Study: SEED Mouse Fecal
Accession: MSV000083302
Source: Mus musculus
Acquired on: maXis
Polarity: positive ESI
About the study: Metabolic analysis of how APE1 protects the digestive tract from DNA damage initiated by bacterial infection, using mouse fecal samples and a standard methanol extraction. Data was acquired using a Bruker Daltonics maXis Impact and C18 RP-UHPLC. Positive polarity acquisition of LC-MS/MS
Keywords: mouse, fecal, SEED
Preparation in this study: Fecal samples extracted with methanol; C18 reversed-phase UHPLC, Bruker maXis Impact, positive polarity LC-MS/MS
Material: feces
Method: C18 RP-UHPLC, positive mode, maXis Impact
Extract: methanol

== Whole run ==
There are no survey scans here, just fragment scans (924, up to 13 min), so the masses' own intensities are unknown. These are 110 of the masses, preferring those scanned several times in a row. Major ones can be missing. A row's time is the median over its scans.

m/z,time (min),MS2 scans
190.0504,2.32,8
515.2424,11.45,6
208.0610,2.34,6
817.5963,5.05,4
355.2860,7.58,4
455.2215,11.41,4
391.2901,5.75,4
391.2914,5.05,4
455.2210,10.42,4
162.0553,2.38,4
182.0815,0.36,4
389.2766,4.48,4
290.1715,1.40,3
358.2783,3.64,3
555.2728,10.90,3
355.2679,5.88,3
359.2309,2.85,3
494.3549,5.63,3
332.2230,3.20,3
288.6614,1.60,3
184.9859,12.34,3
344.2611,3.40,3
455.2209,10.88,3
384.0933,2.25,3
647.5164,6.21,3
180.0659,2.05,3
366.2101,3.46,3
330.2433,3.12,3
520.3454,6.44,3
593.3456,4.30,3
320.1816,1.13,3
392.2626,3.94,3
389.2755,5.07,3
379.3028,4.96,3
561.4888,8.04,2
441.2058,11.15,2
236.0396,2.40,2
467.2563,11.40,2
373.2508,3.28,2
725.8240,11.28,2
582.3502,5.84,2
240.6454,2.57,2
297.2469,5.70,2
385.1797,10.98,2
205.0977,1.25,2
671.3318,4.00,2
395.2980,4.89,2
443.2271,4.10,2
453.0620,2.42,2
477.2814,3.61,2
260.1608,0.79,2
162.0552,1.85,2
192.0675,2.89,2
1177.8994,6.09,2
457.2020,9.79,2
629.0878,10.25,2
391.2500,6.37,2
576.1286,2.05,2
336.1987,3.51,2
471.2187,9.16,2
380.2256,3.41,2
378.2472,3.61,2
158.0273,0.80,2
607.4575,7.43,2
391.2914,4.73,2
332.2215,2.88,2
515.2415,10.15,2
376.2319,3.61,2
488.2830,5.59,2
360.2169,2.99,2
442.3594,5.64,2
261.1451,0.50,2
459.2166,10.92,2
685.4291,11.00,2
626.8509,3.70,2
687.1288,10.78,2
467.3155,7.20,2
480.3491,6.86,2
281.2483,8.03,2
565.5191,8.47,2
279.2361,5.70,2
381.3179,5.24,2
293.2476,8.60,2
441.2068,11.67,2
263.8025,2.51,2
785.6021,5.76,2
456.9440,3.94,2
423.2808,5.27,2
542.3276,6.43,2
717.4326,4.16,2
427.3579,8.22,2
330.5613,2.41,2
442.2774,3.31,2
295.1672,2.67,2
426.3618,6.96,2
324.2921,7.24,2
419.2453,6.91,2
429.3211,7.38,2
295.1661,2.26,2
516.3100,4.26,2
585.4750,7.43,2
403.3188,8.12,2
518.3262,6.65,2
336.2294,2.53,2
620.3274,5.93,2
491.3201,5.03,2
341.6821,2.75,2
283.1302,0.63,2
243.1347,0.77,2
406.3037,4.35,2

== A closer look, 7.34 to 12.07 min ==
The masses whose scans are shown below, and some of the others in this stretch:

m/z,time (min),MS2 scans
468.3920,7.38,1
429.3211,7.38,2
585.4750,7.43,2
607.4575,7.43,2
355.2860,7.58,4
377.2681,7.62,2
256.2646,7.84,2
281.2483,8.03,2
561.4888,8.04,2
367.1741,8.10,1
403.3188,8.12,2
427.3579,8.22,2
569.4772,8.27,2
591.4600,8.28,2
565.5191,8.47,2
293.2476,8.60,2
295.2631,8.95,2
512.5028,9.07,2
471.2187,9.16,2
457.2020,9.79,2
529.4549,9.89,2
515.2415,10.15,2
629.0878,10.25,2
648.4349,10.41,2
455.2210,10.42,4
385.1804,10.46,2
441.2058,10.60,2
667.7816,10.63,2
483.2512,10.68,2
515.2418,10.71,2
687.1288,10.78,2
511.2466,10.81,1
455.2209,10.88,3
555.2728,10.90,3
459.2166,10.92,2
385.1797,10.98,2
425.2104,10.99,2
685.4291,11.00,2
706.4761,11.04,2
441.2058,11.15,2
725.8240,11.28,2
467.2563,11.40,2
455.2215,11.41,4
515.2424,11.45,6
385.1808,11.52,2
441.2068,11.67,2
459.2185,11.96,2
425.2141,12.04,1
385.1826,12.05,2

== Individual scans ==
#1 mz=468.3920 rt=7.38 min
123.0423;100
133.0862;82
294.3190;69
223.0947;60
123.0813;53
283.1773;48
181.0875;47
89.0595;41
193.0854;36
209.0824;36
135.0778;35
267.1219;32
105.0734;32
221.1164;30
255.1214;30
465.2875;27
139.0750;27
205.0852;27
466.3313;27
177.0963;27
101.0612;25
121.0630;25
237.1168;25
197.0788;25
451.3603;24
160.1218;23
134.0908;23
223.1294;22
Ion formula probably C24H54NO7+. A better scan would help confirm this.

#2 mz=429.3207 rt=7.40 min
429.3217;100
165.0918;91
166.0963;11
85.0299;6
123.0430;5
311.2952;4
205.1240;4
Ion formula probably C24H45O6+. The call may need more than this one scan.
Candidates for C24H44O6 [M+H]+, with the chance of each: Stearolac, CCCCCCCCCCCCCCCCCC(=O)OC(C)C(=O)OC(C)C(=O)O (0.15); something else (0.85)

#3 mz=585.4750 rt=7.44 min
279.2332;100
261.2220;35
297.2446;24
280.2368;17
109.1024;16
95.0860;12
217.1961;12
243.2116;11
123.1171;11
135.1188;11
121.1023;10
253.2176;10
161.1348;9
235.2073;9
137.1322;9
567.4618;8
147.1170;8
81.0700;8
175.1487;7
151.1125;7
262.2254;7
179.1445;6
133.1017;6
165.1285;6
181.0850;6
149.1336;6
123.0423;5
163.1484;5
Assigned ions: 279.2332 C18H31O2+, 261.2220 C18H29O+. Ion formula probably C34H65O7+.

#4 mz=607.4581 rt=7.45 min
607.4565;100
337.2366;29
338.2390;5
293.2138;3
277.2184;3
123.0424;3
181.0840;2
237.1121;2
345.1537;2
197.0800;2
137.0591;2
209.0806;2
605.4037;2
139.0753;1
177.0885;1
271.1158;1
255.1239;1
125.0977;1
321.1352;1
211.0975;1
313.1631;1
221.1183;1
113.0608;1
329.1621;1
Ion formula probably C34H64NaO7+. A better scan would help confirm this.

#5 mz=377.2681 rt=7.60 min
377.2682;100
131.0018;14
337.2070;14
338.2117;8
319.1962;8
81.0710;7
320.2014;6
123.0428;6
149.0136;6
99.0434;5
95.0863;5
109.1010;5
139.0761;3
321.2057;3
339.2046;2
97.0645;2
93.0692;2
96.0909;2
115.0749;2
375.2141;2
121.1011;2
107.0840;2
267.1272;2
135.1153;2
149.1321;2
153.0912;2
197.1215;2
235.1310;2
Ion formula C21H38NaO4+; adduct and structure open. Another ion of the same compound would help confirm this.

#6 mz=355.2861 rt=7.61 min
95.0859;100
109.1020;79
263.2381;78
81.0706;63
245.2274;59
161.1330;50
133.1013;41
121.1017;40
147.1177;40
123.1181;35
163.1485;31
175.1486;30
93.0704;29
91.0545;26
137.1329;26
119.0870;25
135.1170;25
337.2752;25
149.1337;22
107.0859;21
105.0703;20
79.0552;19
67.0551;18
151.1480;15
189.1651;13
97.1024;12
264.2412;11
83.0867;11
Mass differences fit H2O to 337.2752. Fragments: 263.2381 C18H31O+, 245.2274 C18H29+, 161.1330 C12H17+, 109.1020 C8H13+, 95.0859 C7H11+, 81.0706 C6H9+. C21H39O4+; most likely C21H38O4 as [M+H]+. No structure assigned.

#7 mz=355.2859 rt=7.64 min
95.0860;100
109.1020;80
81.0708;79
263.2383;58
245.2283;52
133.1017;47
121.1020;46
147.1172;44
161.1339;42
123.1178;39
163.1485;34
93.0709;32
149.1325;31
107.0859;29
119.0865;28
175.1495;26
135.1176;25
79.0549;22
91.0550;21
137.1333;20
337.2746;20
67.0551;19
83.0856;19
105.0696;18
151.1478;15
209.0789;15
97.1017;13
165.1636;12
Mass differences fit H2O to 337.2746. C21H39O4+; most likely C21H38O4 as [M+H]+. No structure assigned. A better scan would help confirm this.

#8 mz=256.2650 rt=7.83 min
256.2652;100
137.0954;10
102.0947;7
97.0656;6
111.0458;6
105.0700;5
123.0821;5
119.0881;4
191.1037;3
Ion formula C16H34NO+; adduct and structure open. A better scan would help confirm this.

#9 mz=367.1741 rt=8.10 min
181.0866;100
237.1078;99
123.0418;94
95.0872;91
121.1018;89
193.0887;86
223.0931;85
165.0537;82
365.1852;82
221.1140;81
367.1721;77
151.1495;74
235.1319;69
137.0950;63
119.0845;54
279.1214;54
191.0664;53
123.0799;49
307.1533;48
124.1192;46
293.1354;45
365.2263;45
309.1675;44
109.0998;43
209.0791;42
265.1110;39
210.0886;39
Mass differences fit C2H4O2 to 307.1533, C5H8O4 to 235.1319, C6H10O4 to 221.1140. Ion formula probably C17H28NaO7+. The call may need more than this one scan.

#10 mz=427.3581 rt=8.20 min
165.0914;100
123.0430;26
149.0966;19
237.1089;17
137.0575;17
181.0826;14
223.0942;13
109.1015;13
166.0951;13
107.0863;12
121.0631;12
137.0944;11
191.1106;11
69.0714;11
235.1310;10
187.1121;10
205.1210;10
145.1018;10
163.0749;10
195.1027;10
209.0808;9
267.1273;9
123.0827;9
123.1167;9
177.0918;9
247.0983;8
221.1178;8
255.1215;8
Assigned ions: 165.0914 C10H13O2+, 123.0430 C7H7O2+. Ion formula probably C29H47O2+.
Candidates for C29H46O2 [M+H]+, with the chance of each: CC(C)=CCCC(C)=CCCC(C)CCCC1(C)CCc2c(C)c(O)c(C)c(C)c2O1 (0.45); CC(C)=CCCC(C)=CCCC(C)=CCCC(C)CCc1c(C)c(O)c(C)c(C)c1O (0.04); something else (0.51)

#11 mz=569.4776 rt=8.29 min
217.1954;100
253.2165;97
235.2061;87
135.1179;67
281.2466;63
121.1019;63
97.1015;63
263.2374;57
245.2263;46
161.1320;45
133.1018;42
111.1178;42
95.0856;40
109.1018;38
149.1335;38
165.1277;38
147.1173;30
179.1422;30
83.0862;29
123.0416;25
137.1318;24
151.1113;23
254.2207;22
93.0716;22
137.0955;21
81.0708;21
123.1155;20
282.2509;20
Ion formula probably C34H65O6+. Another ion of the same compound would help confirm this.

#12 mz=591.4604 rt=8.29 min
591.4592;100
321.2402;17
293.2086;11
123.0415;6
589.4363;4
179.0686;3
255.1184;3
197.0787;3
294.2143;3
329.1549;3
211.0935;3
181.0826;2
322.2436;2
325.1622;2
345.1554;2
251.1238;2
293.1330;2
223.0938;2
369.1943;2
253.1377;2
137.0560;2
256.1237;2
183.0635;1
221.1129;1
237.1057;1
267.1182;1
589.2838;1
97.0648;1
Ion formula probably C34H64NaO6+. A better scan would help confirm this.
Candidates for C34H64O6 [M+Na]+, with the chance of each: 4,7-di(nonanoyloxy)heptyl nonanoate, CCCCCCCCC(=O)OCCCC(CCCOC(=O)CCCCCCCC)OC(=O)CCCCCCCC (0.10); something else (0.90)

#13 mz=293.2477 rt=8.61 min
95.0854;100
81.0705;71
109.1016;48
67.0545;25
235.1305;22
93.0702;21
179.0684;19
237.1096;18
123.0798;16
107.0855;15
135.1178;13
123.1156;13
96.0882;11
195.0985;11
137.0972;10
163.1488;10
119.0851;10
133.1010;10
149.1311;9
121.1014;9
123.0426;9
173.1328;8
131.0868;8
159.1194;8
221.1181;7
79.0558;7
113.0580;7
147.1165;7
Assigned product ions: 95.0854 C7H11+, 81.0705 C6H9+. A weak lead: FA 18:3 methyl ester, C19H32O2, [M+H]+.

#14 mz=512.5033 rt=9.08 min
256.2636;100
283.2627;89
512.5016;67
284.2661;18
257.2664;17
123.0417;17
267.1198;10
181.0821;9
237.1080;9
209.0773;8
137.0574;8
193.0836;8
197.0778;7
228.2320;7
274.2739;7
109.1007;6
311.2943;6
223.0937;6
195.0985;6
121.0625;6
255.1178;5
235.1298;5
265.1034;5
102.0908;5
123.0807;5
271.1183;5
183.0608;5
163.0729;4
Ion formula probably C32H66NO3+. A better scan would help confirm this.

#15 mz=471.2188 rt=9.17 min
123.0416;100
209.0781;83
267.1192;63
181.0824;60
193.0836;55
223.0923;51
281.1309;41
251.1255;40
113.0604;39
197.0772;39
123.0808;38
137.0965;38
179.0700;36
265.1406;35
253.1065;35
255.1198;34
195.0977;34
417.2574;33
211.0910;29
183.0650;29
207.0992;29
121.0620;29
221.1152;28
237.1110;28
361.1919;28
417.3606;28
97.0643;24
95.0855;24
Unassigned.

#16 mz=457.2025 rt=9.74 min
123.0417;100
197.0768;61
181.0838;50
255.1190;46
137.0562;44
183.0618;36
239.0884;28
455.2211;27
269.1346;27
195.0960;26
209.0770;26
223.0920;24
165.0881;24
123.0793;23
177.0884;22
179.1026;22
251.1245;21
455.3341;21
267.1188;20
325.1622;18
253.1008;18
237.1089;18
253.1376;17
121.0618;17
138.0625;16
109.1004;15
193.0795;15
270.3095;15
Mass differences fit C5H8O4 to 325.1622. Ion formula probably C20H34NaO10+. A better scan would help confirm this.

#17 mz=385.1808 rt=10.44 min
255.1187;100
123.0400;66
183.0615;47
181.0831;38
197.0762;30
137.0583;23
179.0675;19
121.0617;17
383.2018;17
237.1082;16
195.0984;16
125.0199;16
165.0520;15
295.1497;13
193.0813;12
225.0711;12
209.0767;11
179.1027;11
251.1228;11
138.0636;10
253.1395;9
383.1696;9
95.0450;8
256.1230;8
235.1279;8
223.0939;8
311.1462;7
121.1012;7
Fragment formulas: 255.1187 C11H20NaO5+, 183.0615 C7H12NaO4+, 181.0831 C8H14NaO3+. Ion formula probably C17H30NaO8+.

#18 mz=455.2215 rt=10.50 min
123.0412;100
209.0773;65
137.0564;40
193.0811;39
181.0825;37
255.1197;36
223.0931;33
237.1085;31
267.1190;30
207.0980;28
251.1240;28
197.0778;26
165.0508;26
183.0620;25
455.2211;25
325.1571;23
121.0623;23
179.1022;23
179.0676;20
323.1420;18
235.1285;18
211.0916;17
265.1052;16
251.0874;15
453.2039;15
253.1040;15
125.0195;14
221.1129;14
Assigned product ions: 209.0773 C9H14NaO4+, 123.0412 C5H8NaO2+. C21H36NaO9+; most likely C21H36O9 as [M+Na]+. No structure assigned.

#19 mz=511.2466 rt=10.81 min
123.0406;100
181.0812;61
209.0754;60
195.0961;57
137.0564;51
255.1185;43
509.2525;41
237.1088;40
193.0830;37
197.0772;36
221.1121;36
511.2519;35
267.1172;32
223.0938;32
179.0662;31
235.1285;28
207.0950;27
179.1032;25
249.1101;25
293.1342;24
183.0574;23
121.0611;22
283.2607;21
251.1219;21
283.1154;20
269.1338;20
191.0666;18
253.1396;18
Tentative formulas, best first: C28H35N2O7+ 0.11.

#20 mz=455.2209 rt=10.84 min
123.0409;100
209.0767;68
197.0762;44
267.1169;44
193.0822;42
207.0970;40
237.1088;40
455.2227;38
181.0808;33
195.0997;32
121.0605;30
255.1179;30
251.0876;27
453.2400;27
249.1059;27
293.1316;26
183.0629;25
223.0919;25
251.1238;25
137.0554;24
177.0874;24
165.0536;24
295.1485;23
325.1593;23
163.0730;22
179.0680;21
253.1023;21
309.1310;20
Not annotated.

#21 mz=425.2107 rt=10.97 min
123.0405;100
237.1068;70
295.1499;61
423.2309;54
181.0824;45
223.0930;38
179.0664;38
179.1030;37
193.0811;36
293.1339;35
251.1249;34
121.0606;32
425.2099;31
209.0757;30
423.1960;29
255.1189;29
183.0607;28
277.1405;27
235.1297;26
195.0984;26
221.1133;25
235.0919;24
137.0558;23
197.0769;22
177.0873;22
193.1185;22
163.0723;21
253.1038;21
Assigned ions: 295.1499 C14H24NaO5+, 293.1339 C14H22NaO5+, 223.0930 C10H16NaO4+, 181.0824 C8H14NaO3+, 179.1030 C9H16NaO2+, 123.0405 C5H8NaO2+. C20H34NaO8+; most likely C20H34O8 as [M+Na]+. No structure assigned.

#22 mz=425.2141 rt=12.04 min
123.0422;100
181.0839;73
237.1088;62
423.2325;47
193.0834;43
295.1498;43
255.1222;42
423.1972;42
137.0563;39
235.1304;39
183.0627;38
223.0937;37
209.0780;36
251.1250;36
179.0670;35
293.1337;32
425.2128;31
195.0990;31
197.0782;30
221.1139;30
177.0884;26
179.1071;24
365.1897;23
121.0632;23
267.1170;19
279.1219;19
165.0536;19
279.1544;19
Mass differences fit C2H4O2 to 365.1897, C6H10O4 to 279.1544. Ion formula probably C20H34NaO8+. A better scan would help confirm this.

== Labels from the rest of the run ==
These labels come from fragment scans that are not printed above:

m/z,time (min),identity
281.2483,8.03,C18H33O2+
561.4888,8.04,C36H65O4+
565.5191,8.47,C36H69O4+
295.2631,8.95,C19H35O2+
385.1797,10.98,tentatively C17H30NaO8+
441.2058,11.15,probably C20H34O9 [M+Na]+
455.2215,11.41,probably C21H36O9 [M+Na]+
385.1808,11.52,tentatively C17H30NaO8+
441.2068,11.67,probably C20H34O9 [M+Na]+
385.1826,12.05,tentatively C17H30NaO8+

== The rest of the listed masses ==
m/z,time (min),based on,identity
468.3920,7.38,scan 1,tentatively C24H54NO7+
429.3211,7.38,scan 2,tentatively C24H45O6+
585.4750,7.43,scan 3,tentatively C34H65O7+
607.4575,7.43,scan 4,tentatively C34H64NaO7+
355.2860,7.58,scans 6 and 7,probably C21H38O4 [M+H]+
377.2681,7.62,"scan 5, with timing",probably [M+Na]+ of the molecule that gives 355.2860 (C21H38O4)
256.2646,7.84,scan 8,probably C16H34NO+
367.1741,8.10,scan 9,tentatively C17H28NaO7+
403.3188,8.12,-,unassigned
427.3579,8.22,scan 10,tentatively C29H47O2+
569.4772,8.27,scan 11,tentatively C34H65O6+
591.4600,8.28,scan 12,tentatively C34H64NaO6+
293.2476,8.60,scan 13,"tentatively FA 18:3 methyl ester, C19H32O2 [M+H]+"
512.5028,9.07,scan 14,tentatively C32H66NO3+
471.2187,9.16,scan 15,unassigned
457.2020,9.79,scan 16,tentatively C20H34NaO10+
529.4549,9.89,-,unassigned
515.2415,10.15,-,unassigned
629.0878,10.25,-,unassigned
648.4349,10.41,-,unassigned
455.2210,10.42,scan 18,probably C21H36O9 [M+Na]+
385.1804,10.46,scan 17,tentatively C17H30NaO8+
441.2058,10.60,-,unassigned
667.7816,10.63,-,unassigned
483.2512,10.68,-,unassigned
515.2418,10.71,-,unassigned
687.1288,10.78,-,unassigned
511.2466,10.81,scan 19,unassigned
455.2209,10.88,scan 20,unassigned
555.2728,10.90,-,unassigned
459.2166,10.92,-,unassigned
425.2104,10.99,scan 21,probably C20H34O8 [M+Na]+
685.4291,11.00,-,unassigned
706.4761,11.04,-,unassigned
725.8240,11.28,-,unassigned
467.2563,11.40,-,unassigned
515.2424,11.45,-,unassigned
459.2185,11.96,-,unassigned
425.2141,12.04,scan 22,tentatively C20H34NaO8+

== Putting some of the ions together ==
- At 7.58 min, 2 masses probably come from one molecule, C21H38O4: 355.2860 [M+H]+ and 377.2681 [M+Na]+.